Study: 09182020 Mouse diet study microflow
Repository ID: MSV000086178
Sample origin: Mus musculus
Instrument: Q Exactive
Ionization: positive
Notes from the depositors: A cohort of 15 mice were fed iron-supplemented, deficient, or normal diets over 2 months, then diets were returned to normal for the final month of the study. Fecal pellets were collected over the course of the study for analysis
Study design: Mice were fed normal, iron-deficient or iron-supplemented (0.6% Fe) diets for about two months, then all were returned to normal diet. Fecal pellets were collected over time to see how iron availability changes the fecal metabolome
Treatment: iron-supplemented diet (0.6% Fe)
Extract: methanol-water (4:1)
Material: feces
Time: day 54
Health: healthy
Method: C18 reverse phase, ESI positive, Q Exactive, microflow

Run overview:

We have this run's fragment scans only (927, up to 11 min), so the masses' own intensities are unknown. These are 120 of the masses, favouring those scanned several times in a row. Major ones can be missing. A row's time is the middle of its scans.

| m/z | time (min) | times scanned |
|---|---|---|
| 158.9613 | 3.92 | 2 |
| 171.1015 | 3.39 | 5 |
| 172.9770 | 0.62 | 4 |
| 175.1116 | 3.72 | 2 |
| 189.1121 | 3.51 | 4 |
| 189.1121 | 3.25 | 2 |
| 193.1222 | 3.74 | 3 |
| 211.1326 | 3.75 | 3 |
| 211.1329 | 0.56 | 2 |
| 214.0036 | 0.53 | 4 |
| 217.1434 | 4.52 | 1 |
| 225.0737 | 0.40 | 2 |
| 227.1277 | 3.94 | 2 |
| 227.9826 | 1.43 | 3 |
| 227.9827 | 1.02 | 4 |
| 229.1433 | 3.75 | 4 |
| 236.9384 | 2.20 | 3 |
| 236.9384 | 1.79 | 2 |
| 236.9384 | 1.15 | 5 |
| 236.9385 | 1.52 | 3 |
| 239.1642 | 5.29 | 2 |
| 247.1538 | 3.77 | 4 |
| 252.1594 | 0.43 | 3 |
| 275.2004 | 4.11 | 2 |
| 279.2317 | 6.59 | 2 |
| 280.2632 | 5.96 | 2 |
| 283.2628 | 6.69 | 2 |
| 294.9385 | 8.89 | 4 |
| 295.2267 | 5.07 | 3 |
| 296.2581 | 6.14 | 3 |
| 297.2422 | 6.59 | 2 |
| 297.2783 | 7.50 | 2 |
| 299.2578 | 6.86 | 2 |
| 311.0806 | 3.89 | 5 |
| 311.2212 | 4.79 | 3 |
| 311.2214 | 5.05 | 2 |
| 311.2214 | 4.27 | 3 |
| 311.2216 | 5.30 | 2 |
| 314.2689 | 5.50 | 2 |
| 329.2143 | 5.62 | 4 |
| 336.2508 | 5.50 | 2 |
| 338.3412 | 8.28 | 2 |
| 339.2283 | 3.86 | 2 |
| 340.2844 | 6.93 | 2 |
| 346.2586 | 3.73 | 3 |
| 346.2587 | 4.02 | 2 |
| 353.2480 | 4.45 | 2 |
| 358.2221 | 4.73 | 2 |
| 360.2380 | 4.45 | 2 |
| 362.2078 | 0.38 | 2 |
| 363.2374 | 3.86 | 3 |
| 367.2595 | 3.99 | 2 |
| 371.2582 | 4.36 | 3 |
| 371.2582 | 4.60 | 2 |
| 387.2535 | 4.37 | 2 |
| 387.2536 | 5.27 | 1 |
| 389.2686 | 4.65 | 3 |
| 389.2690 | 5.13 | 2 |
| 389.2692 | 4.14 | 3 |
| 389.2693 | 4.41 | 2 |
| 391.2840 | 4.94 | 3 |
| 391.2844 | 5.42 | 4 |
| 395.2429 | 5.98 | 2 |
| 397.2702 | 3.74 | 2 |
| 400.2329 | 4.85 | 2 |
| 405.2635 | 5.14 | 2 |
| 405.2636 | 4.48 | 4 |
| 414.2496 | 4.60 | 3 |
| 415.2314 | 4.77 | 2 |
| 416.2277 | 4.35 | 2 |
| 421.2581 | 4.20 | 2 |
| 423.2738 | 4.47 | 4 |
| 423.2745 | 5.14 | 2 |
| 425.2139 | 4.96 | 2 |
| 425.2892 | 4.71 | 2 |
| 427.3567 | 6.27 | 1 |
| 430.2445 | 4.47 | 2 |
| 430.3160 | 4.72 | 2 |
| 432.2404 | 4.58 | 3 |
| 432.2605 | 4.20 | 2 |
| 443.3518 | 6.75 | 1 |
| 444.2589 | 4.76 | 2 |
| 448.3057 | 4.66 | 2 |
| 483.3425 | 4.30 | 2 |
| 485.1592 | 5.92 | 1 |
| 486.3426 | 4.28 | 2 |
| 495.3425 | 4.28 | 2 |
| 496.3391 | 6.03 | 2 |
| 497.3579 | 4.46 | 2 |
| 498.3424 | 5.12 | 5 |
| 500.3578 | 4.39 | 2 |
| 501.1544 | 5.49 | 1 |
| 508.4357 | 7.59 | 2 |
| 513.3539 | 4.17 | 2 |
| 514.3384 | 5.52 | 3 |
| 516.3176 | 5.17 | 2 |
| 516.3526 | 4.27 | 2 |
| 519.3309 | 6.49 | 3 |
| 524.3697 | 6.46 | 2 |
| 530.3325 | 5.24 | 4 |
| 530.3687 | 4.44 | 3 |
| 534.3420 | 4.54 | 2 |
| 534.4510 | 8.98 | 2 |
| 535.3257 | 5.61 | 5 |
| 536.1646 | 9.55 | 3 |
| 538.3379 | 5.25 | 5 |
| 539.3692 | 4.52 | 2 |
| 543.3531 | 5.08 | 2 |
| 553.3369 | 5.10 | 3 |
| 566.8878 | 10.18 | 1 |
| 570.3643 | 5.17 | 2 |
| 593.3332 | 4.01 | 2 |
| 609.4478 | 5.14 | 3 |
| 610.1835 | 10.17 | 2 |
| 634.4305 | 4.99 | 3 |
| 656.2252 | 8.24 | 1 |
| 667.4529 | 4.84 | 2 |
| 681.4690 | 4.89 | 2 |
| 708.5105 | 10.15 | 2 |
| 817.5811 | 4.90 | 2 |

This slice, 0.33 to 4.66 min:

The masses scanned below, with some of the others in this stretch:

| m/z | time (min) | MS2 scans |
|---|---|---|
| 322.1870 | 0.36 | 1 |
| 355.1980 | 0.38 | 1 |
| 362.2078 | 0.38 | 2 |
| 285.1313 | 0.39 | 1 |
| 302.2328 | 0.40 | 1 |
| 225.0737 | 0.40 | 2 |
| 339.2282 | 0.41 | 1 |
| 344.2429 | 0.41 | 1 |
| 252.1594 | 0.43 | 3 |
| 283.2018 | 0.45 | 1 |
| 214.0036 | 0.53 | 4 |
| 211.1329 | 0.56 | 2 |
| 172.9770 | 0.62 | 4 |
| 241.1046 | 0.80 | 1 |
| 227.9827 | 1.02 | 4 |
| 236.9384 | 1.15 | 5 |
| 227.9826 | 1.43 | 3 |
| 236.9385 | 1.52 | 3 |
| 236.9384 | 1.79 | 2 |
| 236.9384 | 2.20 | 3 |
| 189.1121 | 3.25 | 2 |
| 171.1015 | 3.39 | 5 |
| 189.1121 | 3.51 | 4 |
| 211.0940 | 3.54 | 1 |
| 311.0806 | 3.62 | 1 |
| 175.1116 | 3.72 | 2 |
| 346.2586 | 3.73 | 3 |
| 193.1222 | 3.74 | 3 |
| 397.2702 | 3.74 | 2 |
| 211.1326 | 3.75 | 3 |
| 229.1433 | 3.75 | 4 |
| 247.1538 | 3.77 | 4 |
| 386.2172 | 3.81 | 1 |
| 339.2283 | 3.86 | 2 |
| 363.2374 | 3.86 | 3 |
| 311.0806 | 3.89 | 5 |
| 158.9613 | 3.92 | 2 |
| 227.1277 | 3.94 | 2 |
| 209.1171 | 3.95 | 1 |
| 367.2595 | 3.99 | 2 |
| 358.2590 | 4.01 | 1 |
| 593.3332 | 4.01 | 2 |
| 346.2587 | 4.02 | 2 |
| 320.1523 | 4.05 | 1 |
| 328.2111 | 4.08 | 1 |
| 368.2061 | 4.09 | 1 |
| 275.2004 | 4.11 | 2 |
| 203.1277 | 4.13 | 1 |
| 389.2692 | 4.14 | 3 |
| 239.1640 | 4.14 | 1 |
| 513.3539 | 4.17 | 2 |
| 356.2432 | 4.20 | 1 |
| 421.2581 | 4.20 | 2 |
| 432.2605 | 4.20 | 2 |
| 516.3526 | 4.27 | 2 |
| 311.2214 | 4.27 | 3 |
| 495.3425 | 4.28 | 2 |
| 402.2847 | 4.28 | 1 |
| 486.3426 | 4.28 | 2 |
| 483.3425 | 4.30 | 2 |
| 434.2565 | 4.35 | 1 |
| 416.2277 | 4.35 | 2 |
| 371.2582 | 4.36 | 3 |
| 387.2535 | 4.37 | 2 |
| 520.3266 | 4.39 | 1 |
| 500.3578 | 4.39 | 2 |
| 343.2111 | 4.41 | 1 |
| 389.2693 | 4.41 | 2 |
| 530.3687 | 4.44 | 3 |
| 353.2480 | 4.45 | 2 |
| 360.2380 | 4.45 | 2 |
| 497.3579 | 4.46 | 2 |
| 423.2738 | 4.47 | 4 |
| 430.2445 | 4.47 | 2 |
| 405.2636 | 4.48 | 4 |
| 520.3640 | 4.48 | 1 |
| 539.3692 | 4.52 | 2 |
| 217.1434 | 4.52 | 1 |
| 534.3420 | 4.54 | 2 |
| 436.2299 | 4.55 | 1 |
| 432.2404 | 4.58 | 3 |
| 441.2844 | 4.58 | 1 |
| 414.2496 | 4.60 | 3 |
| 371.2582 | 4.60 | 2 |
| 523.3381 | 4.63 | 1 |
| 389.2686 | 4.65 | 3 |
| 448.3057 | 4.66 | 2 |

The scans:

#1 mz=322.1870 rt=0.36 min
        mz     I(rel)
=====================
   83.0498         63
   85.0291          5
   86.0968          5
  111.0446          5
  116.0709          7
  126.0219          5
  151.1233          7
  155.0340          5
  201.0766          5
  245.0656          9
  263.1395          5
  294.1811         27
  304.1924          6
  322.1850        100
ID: Small ions: 151.1233 C9H15N2+, 116.0709 C5H10NO2+, 111.0446 C6H7O2+, 86.0968 C5H12N+, 85.0291 C4H5O2+, 83.0498 C5H7O+. Candidate ion formulas, none certain: C15H24N5O3+ 0.28.

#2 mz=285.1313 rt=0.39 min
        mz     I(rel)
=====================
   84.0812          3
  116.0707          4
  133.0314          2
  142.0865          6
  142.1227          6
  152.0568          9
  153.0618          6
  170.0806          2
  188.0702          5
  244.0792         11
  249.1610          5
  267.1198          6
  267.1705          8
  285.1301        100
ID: Small ions: 142.1227 C8H16NO+, 142.0865 C7H12NO2+, 116.0707 C5H10NO2+, 84.0812 C5H10N+. Commonly read as 84.0812 (lysine or pipecolate immonium), though other structures fit.

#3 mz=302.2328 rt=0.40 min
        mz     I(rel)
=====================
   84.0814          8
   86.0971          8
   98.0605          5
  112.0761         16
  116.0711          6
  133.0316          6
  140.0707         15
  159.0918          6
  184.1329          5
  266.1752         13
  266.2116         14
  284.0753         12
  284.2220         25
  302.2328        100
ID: The ion is C16H32NO4+.
Assigned peaks: 84.0814 C5H10N+; 86.0971 C5H12N+; 98.0605 C5H8NO+; 112.0761 C6H10NO+ loss of C10H22O3; 116.0711 C5H10NO2+ loss of C11H22O2; 140.0707 C7H10NO2+; 184.1329 C10H18NO2+ loss of C6H14O2; 266.2116 C16H28NO2+ loss of 2 H2O; 284.2220 C16H30NO3+ loss of H2O; 302.2328 C16H32NO4+ (precursor)

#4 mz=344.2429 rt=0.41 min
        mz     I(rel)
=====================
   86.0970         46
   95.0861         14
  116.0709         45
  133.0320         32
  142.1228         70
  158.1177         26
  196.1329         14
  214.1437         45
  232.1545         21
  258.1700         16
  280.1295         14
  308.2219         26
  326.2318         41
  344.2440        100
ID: Ion C18H34NO5+, likely [M+H]+ of C18H33NO5; structure open.
Assigned peaks: 86.0970 C5H12N+; 95.0861 C7H11+; 116.0709 C5H10NO2+; 142.1228 C8H16NO+; 158.1177 C8H16NO2+ loss of C10H18O3; 196.1329 C11H18NO2+ loss of C7H16O3; 214.1437 C11H20NO3+ loss of C7H14O2; 232.1545 C11H22NO4+ loss of C7H12O; 258.1700 C13H24NO4+ loss of C5H10O; 308.2219 C18H30NO3+ loss of 2 H2O; 326.2318 C18H32NO4+ loss of H2O; 344.2440 C18H34NO5+ (precursor)

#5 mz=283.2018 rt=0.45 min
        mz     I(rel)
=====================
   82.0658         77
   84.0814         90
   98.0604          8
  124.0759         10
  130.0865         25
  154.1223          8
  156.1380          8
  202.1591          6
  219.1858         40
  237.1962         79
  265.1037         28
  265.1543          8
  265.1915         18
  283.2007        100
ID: The ion is C15H27N2O3+. Likely class: Carboxylic acids and derivatives.
Assigned peaks: 82.0658 C5H8N+; 84.0814 C5H10N+ loss of C10H17NO3; 98.0604 C5H8NO+ loss of C10H19NO2; 124.0759 C7H10NO+ loss of C8H17NO2; 130.0865 C6H12NO2+ loss of C9H15NO; 154.1223 C9H16NO+ loss of C6H11NO2; 156.1380 C9H18NO+ loss of C6H9NO2; 202.1591 C14H20N+; 219.1858 C14H23N2+ loss of CH2O2 + H2O; 237.1962 C14H25N2O+ loss of CH2O2; 265.1915 C15H25N2O2+ loss of H2O; 283.2007 C15H27N2O3+ (precursor)

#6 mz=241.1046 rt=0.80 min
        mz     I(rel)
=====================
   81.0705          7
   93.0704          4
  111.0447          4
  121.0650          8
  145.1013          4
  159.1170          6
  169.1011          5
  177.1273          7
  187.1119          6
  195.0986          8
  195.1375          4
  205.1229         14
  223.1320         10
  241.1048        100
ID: Neutral losses: CH2O2 to 195.0986. Small ions: 169.1011 C13H13+, 81.0705 C6H9+.

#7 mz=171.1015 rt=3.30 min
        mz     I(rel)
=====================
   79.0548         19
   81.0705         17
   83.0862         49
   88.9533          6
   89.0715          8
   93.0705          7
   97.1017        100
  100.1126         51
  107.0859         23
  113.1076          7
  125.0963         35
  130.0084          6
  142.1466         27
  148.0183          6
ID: The ion is C9H15O3+.
Assigned peaks: 79.0548 C6H7+ loss of C3H8O3; 81.0705 C6H9+ loss of C3H6O3; 83.0862 C6H11+ loss of C3H4O3; 93.0705 C7H9+ loss of C2H6O3; 97.1017 C7H13+ loss of C2H2O3; 107.0859 C8H11+ loss of CH2O2 + H2O; 125.0963 C8H13O+ loss of CH2O2

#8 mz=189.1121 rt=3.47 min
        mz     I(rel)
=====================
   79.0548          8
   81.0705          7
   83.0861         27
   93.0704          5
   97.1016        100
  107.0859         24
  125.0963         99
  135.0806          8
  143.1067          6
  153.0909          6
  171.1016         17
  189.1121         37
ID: Level 2: Azelaic acid | C9H16O4 | [M+H]+ | O=C(O)CCCCCCCC(=O)O Lipid shorthand: FA 9:1;O2. Class: Lipids and lipid-like molecules / Fatty Acyls.
Assigned peaks: 79.0548 C6H7+; 81.0705 C6H9+ loss of C3H8O4; 83.0861 C6H11+ loss of C3H6O4; 93.0704 C7H9+; 97.1016 C7H13+ loss of C2H4O4; 107.0859 C8H11+; 125.0963 C8H13O+ loss of CH2O2 + H2O; 135.0806 C9H11O+ loss of 3 H2O; 143.1067 C8H15O2+ loss of CH2O2; 153.0909 C9H13O2+ loss of 2 H2O; 171.1016 C9H15O3+ loss of H2O; 189.1121 C9H17O4+ (precursor)

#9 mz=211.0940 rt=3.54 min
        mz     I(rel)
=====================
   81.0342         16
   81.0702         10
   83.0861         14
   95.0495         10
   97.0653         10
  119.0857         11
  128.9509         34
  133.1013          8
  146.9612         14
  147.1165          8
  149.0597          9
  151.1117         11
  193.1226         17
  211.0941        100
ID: Appears at about the same time as scan 8, and together they fit one molecule, C9H16O4, as [M+H]+ there and [M+Na]+ here. So this ion is probably C9H16NaO4+.

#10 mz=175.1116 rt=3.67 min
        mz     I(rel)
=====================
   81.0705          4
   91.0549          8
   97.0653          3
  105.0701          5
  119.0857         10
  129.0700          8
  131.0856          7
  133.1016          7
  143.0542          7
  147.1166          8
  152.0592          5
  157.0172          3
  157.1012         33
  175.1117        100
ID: The ion is C12H15O+. May be an in-source fragment.
Assigned peaks: 81.0705 C6H9+ loss of C6H6O; 91.0549 C7H7+ loss of C5H8O; 97.0653 C6H9O+ loss of C6H6; 105.0701 C8H9+ loss of C4H6O; 119.0857 C9H11+ loss of C3H4O; 129.0700 C10H9+ loss of C2H6O; 131.0856 C10H11+ loss of C2H4O; 147.1166 C11H15+ loss of CO; 157.1012 C12H13+ loss of H2O; 175.1117 C12H15O+ (precursor)

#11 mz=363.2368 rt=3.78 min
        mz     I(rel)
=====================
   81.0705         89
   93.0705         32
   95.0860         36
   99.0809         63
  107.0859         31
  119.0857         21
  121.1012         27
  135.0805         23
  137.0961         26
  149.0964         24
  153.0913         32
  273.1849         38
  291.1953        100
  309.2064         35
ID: Ion C18H35O7+, likely [M+H]+ of C18H34O7; structure open.
Assigned peaks: 81.0705 C6H9+; 93.0705 C7H9+; 95.0860 C7H11+; 99.0809 C6H11O+; 107.0859 C8H11+; 119.0857 C9H11+; 135.0805 C9H11O+; 137.0961 C9H13O+; 149.0964 C10H13O+; 153.0913 C9H13O2+; 273.1849 C18H25O2+; 291.1953 C18H27O3+; 309.2064 C18H29O4+ loss of 3 H2O

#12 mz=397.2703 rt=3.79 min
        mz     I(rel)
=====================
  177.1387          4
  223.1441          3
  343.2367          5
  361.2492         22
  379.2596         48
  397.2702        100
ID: The ion is C21H37N2O5+.
Assigned peaks: 177.1387 C11H17N2+; 223.1441 C12H19N2O2+ loss of C9H18O3; 361.2492 C21H33N2O3+ loss of 2 H2O; 379.2596 C21H35N2O4+ loss of H2O; 397.2702 C21H37N2O5+ (precursor)

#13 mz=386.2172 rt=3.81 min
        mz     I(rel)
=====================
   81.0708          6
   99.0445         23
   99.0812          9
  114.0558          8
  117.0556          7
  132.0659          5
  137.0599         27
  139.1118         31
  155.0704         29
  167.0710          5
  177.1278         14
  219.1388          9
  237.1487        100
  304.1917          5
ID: The ion is C19H32NO7+.
Assigned peaks: 81.0708 C6H9+; 99.0445 C5H7O2+; 99.0812 C6H11O+; 114.0558 C5H8NO2+; 117.0556 C5H9O3+; 132.0659 C5H10NO3+; 137.0599 C8H9O2+; 139.1118 C9H15O+; 155.0704 C8H11O3+; 167.0710 C9H11O3+; 177.1278 C12H17O+; 219.1388 C14H19O2+ loss of C5H13NO5; 237.1487 C14H21O3+ loss of C5H11NO4; 304.1917 C18H26NO3+

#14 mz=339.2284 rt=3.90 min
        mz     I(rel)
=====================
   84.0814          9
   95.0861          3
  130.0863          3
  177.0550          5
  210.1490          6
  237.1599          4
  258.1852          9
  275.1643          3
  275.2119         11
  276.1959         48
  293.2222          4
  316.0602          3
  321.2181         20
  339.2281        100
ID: The ion is C18H31N2O4+.
Assigned peaks: 84.0814 C5H10N+; 95.0861 C7H11+; 130.0863 C6H12NO2+; 177.0550 C10H9O3+; 210.1490 C12H20NO2+ loss of C6H11NO2; 237.1599 C13H21N2O2+ loss of C5H10O2; 258.1852 C17H24NO+; 275.1643 C17H23O3+; 275.2119 C17H27N2O+ loss of CH2O2 + H2O; 276.1959 C17H26NO2+ loss of CH5NO2; 293.2222 C17H29N2O2+ loss of CH2O2; 321.2181 C18H29N2O3+ loss of H2O; 339.2281 C18H31N2O4+ (precursor)

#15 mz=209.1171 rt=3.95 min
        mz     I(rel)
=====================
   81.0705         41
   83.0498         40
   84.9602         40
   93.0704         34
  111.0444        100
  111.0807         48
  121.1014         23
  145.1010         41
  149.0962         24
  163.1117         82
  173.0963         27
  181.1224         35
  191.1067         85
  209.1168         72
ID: The ion is C12H17O3+.
Assigned peaks: 81.0705 C6H9+ loss of C6H8O3; 83.0498 C5H7O+ loss of C7H10O2; 93.0704 C7H9+ loss of C5H8O3; 111.0444 C6H7O2+ loss of C6H10O; 111.0807 C7H11O+ loss of C5H6O2; 145.1010 C11H13+ loss of CH2O2 + H2O; 149.0962 C10H13O+ loss of C2H4O2; 163.1117 C11H15O+ loss of CH2O2; 173.0963 C12H13O+ loss of 2 H2O; 181.1224 C11H17O2+ loss of CO; 191.1067 C12H15O2+ loss of H2O; 209.1168 C12H17O3+ (precursor)

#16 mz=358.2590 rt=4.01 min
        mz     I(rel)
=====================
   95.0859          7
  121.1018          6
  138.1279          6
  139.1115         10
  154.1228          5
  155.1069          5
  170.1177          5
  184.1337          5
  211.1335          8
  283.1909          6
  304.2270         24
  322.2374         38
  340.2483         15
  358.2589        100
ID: Ion C19H36NO5+, likely [M+H]+ of C19H35NO5; structure open.
Assigned peaks: 95.0859 C7H11+; 138.1279 C9H16N+; 139.1115 C9H15O+; 154.1228 C9H16NO+; 155.1069 C9H15O2+; 170.1177 C9H16NO2+ loss of C10H20O3; 184.1337 C10H18NO2+ loss of C9H18O3; 211.1335 C12H19O3+ loss of C7H17NO2; 283.1909 C16H27O4+ loss of C3H9NO; 304.2270 C19H30NO2+ loss of 3 H2O; 322.2374 C19H32NO3+ loss of 2 H2O; 340.2483 C19H34NO4+ loss of H2O; 358.2589 C19H36NO5+ (precursor)

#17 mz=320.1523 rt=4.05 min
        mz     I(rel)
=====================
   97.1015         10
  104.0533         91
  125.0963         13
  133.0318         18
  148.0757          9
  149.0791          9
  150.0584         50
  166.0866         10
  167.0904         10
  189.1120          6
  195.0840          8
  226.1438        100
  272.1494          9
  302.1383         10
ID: Ion C14H26NO5S+, likely [M+H]+ of C14H25NO5S; structure open. Likely class: Carboxylic acids and derivatives.
Assigned peaks: 97.1015 C7H13+; 104.0533 C4H10NS+; 125.0963 C8H13O+ loss of C6H13NO4S; 133.0318 C5H9O2S+ loss of C9H17NO3; 148.0757 C9H10NO+; 150.0584 C5H12NO2S+ loss of C9H14O3; 166.0866 C9H12NO2+; 189.1120 C9H17O4+ loss of C5H9NOS; 195.0840 C11H15OS+; 226.1438 C12H20NO3+ loss of C2H6O2S; 272.1494 C13H22NO5+ loss of CH4S
Ranked candidates for C14H25NO5S [M+H]+: CSCCC(NC(=O)CCCCCCCC(=O)O)C(=O)O (in silico) (0.22); something else (0.78)

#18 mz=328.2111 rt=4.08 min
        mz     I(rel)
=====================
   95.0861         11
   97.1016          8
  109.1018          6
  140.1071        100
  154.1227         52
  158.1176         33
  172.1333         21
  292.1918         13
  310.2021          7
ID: The ion is C17H30NO5+.
Assigned peaks: 95.0861 C7H11+; 97.1016 C7H13+; 109.1018 C8H13+; 140.1071 C8H14NO+ loss of C9H16O4; 154.1227 C9H16NO+ loss of C8H14O4; 158.1176 C8H16NO2+ loss of C9H14O3; 172.1333 C9H18NO2+ loss of C8H12O3; 292.1918 C17H26NO3+ loss of 2 H2O; 310.2021 C17H28NO4+ loss of H2O

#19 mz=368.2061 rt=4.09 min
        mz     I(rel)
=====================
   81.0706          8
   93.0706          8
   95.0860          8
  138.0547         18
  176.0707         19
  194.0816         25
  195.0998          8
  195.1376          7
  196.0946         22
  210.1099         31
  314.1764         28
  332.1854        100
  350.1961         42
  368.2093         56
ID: Ion C19H30NO6+, likely [M+H]+ of C19H29NO6; structure open.
Assigned peaks: 81.0706 C6H9+; 93.0706 C7H9+; 95.0860 C7H11+; 138.0547 C7H8NO2+; 176.0707 C10H10NO2+ loss of C9H20O4; 194.0816 C10H12NO3+ loss of C9H18O3; 195.1376 C12H19O2+ loss of C7H11NO4; 314.1764 C19H24NO3+ loss of 3 H2O; 332.1854 C19H26NO4+ loss of 2 H2O; 350.1961 C19H28NO5+ loss of H2O; 368.2093 C19H30NO6+ (precursor)

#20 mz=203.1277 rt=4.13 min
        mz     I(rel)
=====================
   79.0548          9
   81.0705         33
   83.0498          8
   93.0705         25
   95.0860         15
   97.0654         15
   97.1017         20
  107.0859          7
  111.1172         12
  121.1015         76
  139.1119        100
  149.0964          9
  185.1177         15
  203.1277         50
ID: [M+H]+ of C10H18O4. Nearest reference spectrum Sebacic acid, O=C(O)CCCCCCCCC(=O)O; the fit is partial, so an isomer is as likely. (Fatty Acyls).
Assigned peaks: 79.0548 C6H7+; 81.0705 C6H9+ loss of C4H10O4; 83.0498 C5H7O+ loss of C5H12O3; 93.0705 C7H9+; 95.0860 C7H11+ loss of C3H8O4; 97.0654 C6H9O+ loss of C4H10O3; 97.1017 C7H13+ loss of C3H6O4; 107.0859 C8H11+; 111.1172 C8H15+ loss of C2H4O4; 139.1119 C9H15O+ loss of CH2O2 + H2O; 149.0964 C10H13O+ loss of 3 H2O; 203.1277 C10H19O4+ (precursor)

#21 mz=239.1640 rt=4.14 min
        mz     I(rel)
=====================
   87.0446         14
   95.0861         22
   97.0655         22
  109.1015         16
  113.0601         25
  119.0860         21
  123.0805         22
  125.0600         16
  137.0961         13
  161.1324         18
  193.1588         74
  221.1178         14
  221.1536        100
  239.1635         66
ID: The ion is C14H23O3+.
Assigned peaks: 87.0446 C4H7O2+ loss of C10H16O; 95.0861 C7H11+ loss of C7H12O3; 97.0655 C6H9O+ loss of C8H14O2; 109.1015 C8H13+ loss of C6H10O3; 113.0601 C6H9O2+ loss of C8H14O; 119.0860 C9H11+ loss of C5H12O3; 123.0805 C8H11O+ loss of C6H12O2; 125.0600 C7H9O2+ loss of C7H14O; 137.0961 C9H13O+ loss of C5H10O2; 161.1324 C12H17+ loss of C2H6O3; 193.1588 C13H21O+ loss of CH2O2; 221.1536 C14H21O2+ loss of H2O; 239.1635 C14H23O3+ (precursor)

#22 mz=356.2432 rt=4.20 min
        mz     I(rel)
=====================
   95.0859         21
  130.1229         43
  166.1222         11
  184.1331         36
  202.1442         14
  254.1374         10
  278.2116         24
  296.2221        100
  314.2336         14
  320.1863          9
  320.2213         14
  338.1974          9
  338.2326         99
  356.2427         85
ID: The ion is C19H34NO5+.
Assigned peaks: 95.0859 C7H11+; 130.1229 C7H16NO+; 166.1222 C10H16NO+ loss of C9H18O4; 184.1331 C10H18NO2+ loss of C9H16O3; 202.1442 C10H20NO3+ loss of C9H14O2; 278.2116 C17H28NO2+ loss of C2H6O3; 296.2221 C17H30NO3+ loss of C2H4O2; 314.2336 C17H32NO4+ loss of C2H2O; 320.2213 C19H30NO3+ loss of 2 H2O; 338.2326 C19H32NO4+ loss of H2O; 356.2427 C19H34NO5+ (precursor)

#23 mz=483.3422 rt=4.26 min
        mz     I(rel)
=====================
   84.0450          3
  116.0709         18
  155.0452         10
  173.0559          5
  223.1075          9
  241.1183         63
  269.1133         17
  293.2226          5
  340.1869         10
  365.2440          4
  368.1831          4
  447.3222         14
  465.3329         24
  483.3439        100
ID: The ion is C26H47N2O6+.
Assigned peaks: 84.0450 C4H6NO+; 116.0709 C5H10NO2+; 155.0452 C6H7N2O3+; 173.0559 C6H9N2O4+; 223.1075 C11H15N2O3+; 241.1183 C11H17N2O4+; 269.1133 C12H17N2O5+; 293.2226 C17H29N2O2+ loss of C9H18O4; 365.2440 C20H33N2O4+ loss of C6H14O2; 447.3222 C26H43N2O4+ loss of 2 H2O; 465.3329 C26H45N2O5+ loss of H2O; 483.3439 C26H47N2O6+ (precursor)
Ranked candidates for C26H46N2O6 [M+H]+: COC(C(=O)NC1CCCCN(CCC2CCCCC2)C1=O)C(O)C(O)C(O)C=CC(C)(C)C (in silico) (0.11); something else (0.89)

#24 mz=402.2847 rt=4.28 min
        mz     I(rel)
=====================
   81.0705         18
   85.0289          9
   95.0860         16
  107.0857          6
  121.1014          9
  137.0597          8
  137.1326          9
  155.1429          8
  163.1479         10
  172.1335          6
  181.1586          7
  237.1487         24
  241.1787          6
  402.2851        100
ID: Candidate ion formulas, none certain: C21H40NO6+ 0.63. If C21H40NO6+: peaks explained: 181.1586 C12H21O+, 172.1335 C9H18NO2+, 163.1479 C12H19+, 155.1429 C10H19O+, 137.1326 C10H17+, 137.0597 C8H9O2+, 107.0857 C8H11+, 95.0860 C7H11+, 85.0289 C4H5O2+, 81.0705 C6H9+.

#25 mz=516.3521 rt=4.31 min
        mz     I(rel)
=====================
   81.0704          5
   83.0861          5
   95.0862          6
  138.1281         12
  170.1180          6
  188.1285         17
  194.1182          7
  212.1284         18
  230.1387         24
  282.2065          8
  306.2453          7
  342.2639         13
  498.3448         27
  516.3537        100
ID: Ion formula probably C27H50NO8+.
Assigned peaks: 81.0704 C6H9+; 83.0861 C6H11+; 95.0862 C7H11+; 138.1281 C9H16N+; 170.1180 C9H16NO2+; 188.1285 C9H18NO3+; 194.1182 C11H16NO2+; 212.1284 C11H18NO3+; 230.1387 C11H20NO4+; 282.2065 C16H28NO3+; 342.2639 C19H36NO4+ loss of C8H14O4; 498.3448 C27H48NO7+ loss of H2O; 516.3537 C27H50NO8+ (precursor)

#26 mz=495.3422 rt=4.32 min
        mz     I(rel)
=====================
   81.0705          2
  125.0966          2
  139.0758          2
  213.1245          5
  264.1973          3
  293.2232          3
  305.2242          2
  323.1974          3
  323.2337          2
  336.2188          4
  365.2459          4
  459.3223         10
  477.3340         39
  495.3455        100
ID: Level 4: C27H46N2O6 | [M+H]+.
Assigned peaks: 81.0705 C6H9+; 125.0966 C8H13O+; 139.0758 C8H11O2+; 213.1245 C10H17N2O3+; 264.1973 C16H26NO2+; 293.2232 C17H29N2O2+; 323.1974 C17H27N2O4+ loss of C10H20O2; 323.2337 C18H31N2O3+ loss of C9H16O3; 336.2188 C19H30NO4+ loss of C8H17NO2; 459.3223 C27H43N2O4+ loss of 2 H2O; 477.3340 C27H45N2O5+ loss of H2O; 495.3455 C27H47N2O6+ (precursor)

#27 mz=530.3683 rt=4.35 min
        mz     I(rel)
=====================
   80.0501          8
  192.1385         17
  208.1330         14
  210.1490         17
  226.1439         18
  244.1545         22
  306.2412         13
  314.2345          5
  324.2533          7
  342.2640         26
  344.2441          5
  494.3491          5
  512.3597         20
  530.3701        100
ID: Ion formula probably C28H52NO8+.
Assigned peaks: 80.0501 C5H6N+; 192.1385 C12H18NO+; 208.1330 C12H18NO2+; 210.1490 C12H20NO2+; 226.1439 C12H20NO3+; 244.1545 C12H22NO4+; 324.2533 C19H34NO3+; 342.2640 C19H36NO4+ loss of C9H16O4; 344.2441 C18H34NO5+ loss of C10H18O3; 494.3491 C28H48NO6+ loss of 2 H2O; 512.3597 C28H50NO7+ loss of H2O; 530.3701 C28H52NO8+ (precursor)

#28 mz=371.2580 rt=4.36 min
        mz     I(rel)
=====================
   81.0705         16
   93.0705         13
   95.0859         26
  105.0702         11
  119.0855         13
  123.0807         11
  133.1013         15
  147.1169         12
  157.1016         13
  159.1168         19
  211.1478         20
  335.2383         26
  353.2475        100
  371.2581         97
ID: Level 3: related to the [M+H-2H2O]+ ion of cholic acid, CC(CCC(=O)O)C1CCC2C3C(O)CC4CC(O)CCC4(C)C3CC(O)C12C, with -H2 (-2.0157 Da). Ion formula C24H35O3+. The scaffold is a hypothesis.
Assigned peaks: 81.0705 C6H9+; 93.0705 C7H9+; 95.0859 C7H11+; 105.0702 C8H9+; 119.0855 C9H11+; 147.1169 C11H15+; 157.1016 C12H13+; 159.1168 C12H15+; 211.1478 C16H19+ loss of C8H16O3; 335.2383 C24H31O+ loss of 2 H2O; 353.2475 C24H33O2+ loss of H2O; 371.2581 C24H35O3+ (precursor)

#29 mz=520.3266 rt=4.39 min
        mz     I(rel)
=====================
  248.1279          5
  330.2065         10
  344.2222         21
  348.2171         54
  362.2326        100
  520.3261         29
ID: The ion is C29H46NO7+. Another ion of the same compound would help confirm this.
Assigned peaks: 248.1279 C14H18NO3+; 330.2065 C20H28NO3+ loss of C9H18O4; 344.2222 C21H30NO3+ loss of C8H16O4; 348.2171 C20H30NO4+ loss of C9H16O3; 362.2326 C21H32NO4+ loss of C8H14O3; 520.3261 C29H46NO7+ (precursor)

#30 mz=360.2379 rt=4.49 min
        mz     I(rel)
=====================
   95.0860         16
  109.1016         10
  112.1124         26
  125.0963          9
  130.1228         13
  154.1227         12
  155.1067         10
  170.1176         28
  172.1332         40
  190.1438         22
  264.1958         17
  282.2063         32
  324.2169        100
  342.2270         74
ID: Ion C18H34NO6+, likely [M+H]+ of C18H33NO6; structure open.
Assigned peaks: 95.0860 C7H11+; 109.1016 C8H13+; 112.1124 C7H14N+; 125.0963 C8H13O+; 130.1228 C7H16NO+; 154.1227 C9H16NO+; 155.1067 C9H15O2+; 170.1176 C9H16NO2+ loss of C9H18O4; 172.1332 C9H18NO2+ loss of C9H16O4; 190.1438 C9H20NO3+ loss of C9H14O3; 264.1958 C16H26NO2+; 282.2063 C16H28NO3+ loss of C2H6O3; 324.2169 C18H30NO4+ loss of 2 H2O; 342.2270 C18H32NO5+ loss of H2O

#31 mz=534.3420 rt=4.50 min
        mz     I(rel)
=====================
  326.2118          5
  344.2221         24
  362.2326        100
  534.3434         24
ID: The ion is best explained as C30H48NO7+.
Assigned peaks: 326.2118 C21H28NO2+; 344.2221 C21H30NO3+ loss of C9H18O4; 362.2326 C21H32NO4+ loss of C9H16O3; 534.3434 C30H48NO7+ (precursor)

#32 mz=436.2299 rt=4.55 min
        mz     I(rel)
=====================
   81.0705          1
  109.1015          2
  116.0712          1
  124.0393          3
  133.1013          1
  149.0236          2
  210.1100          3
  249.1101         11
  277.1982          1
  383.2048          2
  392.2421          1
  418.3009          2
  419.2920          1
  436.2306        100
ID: Neutral losses: CO2 to 392.2421. Small ions: 124.0393 C6H6NO2+, 116.0712 C5H10NO2+, 109.1015 C8H13+, 81.0705 C6H9+. Candidate ion formulas, none certain: C21H35NNaO7+ 0.48.

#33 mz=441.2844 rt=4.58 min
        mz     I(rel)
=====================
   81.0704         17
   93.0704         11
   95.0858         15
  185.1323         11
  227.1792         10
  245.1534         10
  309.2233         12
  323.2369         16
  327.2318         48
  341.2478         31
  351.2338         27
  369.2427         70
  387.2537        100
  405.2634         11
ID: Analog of 3-alpha-7-beta-12-keto (CC(CCC(=O)O)C1CCC2C3C(O)CC4CC(O)CCC4(C)C3CC(=O)C12C); mass difference +34.0055, +H2O2. Likely C24H40O7, observed as [M+H]+. The formula is firmer than the structure.
Assigned peaks: 81.0704 C6H9+; 93.0704 C7H9+; 95.0858 C7H11+; 185.1323 C14H17+; 341.2478 C23H33O2+; 351.2338 C24H31O2+; 369.2427 C24H33O3+; 387.2537 C24H35O4+ loss of 3 H2O; 405.2634 C24H37O5+ loss of 2 H2O

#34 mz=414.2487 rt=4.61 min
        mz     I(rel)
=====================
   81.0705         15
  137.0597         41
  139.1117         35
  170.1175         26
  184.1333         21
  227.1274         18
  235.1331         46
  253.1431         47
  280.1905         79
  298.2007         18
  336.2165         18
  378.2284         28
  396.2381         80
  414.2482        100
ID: Formula only (level 4): C21H35NO7, [M+H]+.
Assigned peaks: 81.0705 C6H9+; 137.0597 C8H9O2+; 139.1117 C9H15O+; 170.1175 C9H16NO2+; 184.1333 C10H18NO2+; 227.1274 C12H19O4+ loss of C9H17NO3; 235.1331 C14H19O3+ loss of C7H17NO4; 253.1431 C14H21O4+ loss of C7H15NO3; 280.1905 C16H26NO3+ loss of C5H10O4; 298.2007 C16H28NO4+ loss of C5H8O3; 336.2165 C19H30NO4+ loss of C2H6O3; 378.2284 C21H32NO5+ loss of 2 H2O; 396.2381 C21H34NO6+ loss of H2O; 414.2482 C21H36NO7+ (precursor)

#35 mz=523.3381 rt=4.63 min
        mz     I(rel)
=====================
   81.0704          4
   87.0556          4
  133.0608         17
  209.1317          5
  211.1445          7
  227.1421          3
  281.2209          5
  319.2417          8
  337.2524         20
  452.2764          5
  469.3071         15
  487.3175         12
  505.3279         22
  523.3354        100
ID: Formula C28H46N2O7, ion [M+H]+. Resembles Asn-CA (CC(CCC(=O)NC(CC(N)=O)C(=O)O)C1CCC2C3C(O)CC4CC(O)CCC4(C)C3CC(O)C12C) but not peak for peak; possibly an isomer.
Assigned peaks: 81.0704 C6H9+; 87.0556 C3H7N2O+; 133.0608 C4H9N2O3+; 211.1445 C11H19N2O2+; 452.2764 C25H40O7+•; 469.3071 C28H41N2O4+ loss of 3 H2O; 487.3175 C28H43N2O5+ loss of 2 H2O; 505.3279 C28H45N2O6+ loss of H2O; 523.3354 C28H47N2O7+ (precursor)

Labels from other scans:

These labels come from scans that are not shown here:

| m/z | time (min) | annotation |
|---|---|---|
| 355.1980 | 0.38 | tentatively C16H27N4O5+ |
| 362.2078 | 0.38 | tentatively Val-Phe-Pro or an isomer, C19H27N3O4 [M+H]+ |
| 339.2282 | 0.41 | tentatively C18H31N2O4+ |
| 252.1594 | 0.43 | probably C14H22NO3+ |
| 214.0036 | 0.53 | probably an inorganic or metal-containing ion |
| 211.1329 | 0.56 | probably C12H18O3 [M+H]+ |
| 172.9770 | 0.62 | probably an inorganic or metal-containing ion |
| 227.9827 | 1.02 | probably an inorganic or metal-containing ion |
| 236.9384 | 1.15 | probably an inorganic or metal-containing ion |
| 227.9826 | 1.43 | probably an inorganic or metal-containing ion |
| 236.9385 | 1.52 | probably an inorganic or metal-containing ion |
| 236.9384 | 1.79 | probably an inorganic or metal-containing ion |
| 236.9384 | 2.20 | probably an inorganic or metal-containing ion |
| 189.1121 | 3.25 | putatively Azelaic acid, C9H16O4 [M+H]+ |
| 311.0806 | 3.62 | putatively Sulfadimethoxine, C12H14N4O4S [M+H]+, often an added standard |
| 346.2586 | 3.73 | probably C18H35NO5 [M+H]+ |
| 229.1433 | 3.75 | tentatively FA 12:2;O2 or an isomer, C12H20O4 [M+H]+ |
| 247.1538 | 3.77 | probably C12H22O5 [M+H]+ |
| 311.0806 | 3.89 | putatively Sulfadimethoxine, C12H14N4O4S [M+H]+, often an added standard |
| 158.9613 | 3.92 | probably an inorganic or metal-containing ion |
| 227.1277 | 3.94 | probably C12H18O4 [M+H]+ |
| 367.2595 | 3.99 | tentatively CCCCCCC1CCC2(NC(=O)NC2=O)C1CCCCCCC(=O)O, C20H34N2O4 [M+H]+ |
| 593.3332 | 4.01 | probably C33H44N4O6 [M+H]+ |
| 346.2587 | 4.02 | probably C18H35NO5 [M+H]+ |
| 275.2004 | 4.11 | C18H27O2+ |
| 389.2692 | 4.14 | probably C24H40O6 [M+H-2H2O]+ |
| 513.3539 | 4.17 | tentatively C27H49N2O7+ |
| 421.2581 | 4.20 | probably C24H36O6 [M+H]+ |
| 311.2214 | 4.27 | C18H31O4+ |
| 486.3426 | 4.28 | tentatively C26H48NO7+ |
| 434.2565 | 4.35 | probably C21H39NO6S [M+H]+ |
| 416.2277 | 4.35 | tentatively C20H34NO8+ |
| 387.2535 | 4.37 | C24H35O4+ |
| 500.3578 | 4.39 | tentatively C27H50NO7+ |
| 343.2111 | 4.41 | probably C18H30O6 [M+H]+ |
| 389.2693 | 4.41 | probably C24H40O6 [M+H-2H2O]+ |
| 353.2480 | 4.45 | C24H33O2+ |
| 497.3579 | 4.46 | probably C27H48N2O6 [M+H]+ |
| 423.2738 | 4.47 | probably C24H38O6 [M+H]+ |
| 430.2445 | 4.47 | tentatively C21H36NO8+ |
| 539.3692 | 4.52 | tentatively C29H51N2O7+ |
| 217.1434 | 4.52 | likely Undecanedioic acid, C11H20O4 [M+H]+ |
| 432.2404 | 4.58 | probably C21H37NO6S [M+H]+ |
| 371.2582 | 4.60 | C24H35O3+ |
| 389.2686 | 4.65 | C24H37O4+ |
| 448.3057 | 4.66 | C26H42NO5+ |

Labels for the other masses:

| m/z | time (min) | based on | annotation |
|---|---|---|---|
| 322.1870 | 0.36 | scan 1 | unlabelled |
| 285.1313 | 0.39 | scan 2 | unlabelled |
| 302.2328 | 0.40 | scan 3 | C16H32NO4+ |
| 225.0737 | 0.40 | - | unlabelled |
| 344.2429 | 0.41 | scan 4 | probably C18H33NO5 [M+H]+ |
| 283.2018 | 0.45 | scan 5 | C15H27N2O3+ |
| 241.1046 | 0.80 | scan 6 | unlabelled |
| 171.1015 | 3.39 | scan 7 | C9H15O3+ |
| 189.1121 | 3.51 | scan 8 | putatively Azelaic acid, C9H16O4 [M+H]+ |
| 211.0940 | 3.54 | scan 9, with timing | probably [M+Na]+ of the molecule that gives 189.1121 (putatively Azelaic acid) |
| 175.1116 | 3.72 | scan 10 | C12H15O+ |
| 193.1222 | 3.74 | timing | probably [M+H-2H2O]+ of the molecule that gives 229.1433 (tentatively FA 12:2;O2 or an isomer) |
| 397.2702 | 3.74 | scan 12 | C21H37N2O5+ |
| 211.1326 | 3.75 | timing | probably [M+H-H2O]+ of the molecule that gives 229.1433 (tentatively FA 12:2;O2 or an isomer) |
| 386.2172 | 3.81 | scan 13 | C19H32NO7+ |
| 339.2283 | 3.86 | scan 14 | C18H31N2O4+ |
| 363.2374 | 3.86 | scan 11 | probably C18H34O7 [M+H]+ |
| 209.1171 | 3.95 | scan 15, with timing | probably [M+H-H2O]+ of the molecule that gives 227.1277 (C12H18O4) |
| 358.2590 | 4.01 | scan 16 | probably C19H35NO5 [M+H]+ |
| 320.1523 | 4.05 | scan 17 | probably C14H25NO5S [M+H]+ |
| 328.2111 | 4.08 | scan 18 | C17H30NO5+ |
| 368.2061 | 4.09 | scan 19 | probably C19H29NO6 [M+H]+ |
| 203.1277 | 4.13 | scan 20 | tentatively Sebacic acid or an isomer, C10H18O4 [M+H]+ |
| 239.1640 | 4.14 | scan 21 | C14H23O3+ |
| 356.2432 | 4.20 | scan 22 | C19H34NO5+ |
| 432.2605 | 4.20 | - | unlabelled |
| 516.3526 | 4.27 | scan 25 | tentatively C27H50NO8+ |
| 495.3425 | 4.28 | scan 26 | probably C27H46N2O6 [M+H]+ |
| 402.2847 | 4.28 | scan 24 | unlabelled |
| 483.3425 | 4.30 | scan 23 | C26H47N2O6+ |
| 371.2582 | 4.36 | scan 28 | C24H35O3+ |
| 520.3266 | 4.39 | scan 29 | probably C29H46NO7+ |
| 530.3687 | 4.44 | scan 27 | tentatively C28H52NO8+ |
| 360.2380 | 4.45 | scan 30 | probably C18H33NO6 [M+H]+ |
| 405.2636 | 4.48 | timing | probably [M+H-H2O]+ of the molecule that gives 423.2738 (C24H38O6) |
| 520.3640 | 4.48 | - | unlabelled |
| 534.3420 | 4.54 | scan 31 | C30H48NO7+ |
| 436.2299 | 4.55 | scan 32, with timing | probably [M+Na]+ of the molecule that gives 414.2496 (C21H35NO7) |
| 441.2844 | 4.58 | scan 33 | probably C24H40O7 [M+H]+ |
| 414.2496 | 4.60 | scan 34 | probably C21H35NO7 [M+H]+ |
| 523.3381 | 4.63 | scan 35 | tentatively Asn-CA or an isomer, C28H46N2O7 [M+H]+ |

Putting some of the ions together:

- At 3.51 min, 2 masses probably come from one molecule, putatively Azelaic acid (C9H16O4): 189.1121 [M+H]+ and 211.0940 [M+Na]+.
- At 3.75 min, 3 masses probably come from one molecule, tentatively FA 12:2;O2 or an isomer (C12H20O4): 229.1433 [M+H]+, 211.1326 [M+H-H2O]+ and 193.1222 [M+H-2H2O]+.
- At 3.94 min, 2 masses probably come from one molecule, C12H18O4: 227.1277 [M+H]+ and 209.1171 [M+H-H2O]+.
- At 4.47 min, 2 masses probably come from one molecule, C24H38O6: 423.2738 [M+H]+ and 405.2636 [M+H-H2O]+.
- At 4.60 min, 2 masses probably come from one molecule, C21H35NO7: 414.2496 [M+H]+ and 436.2299 [M+Na]+.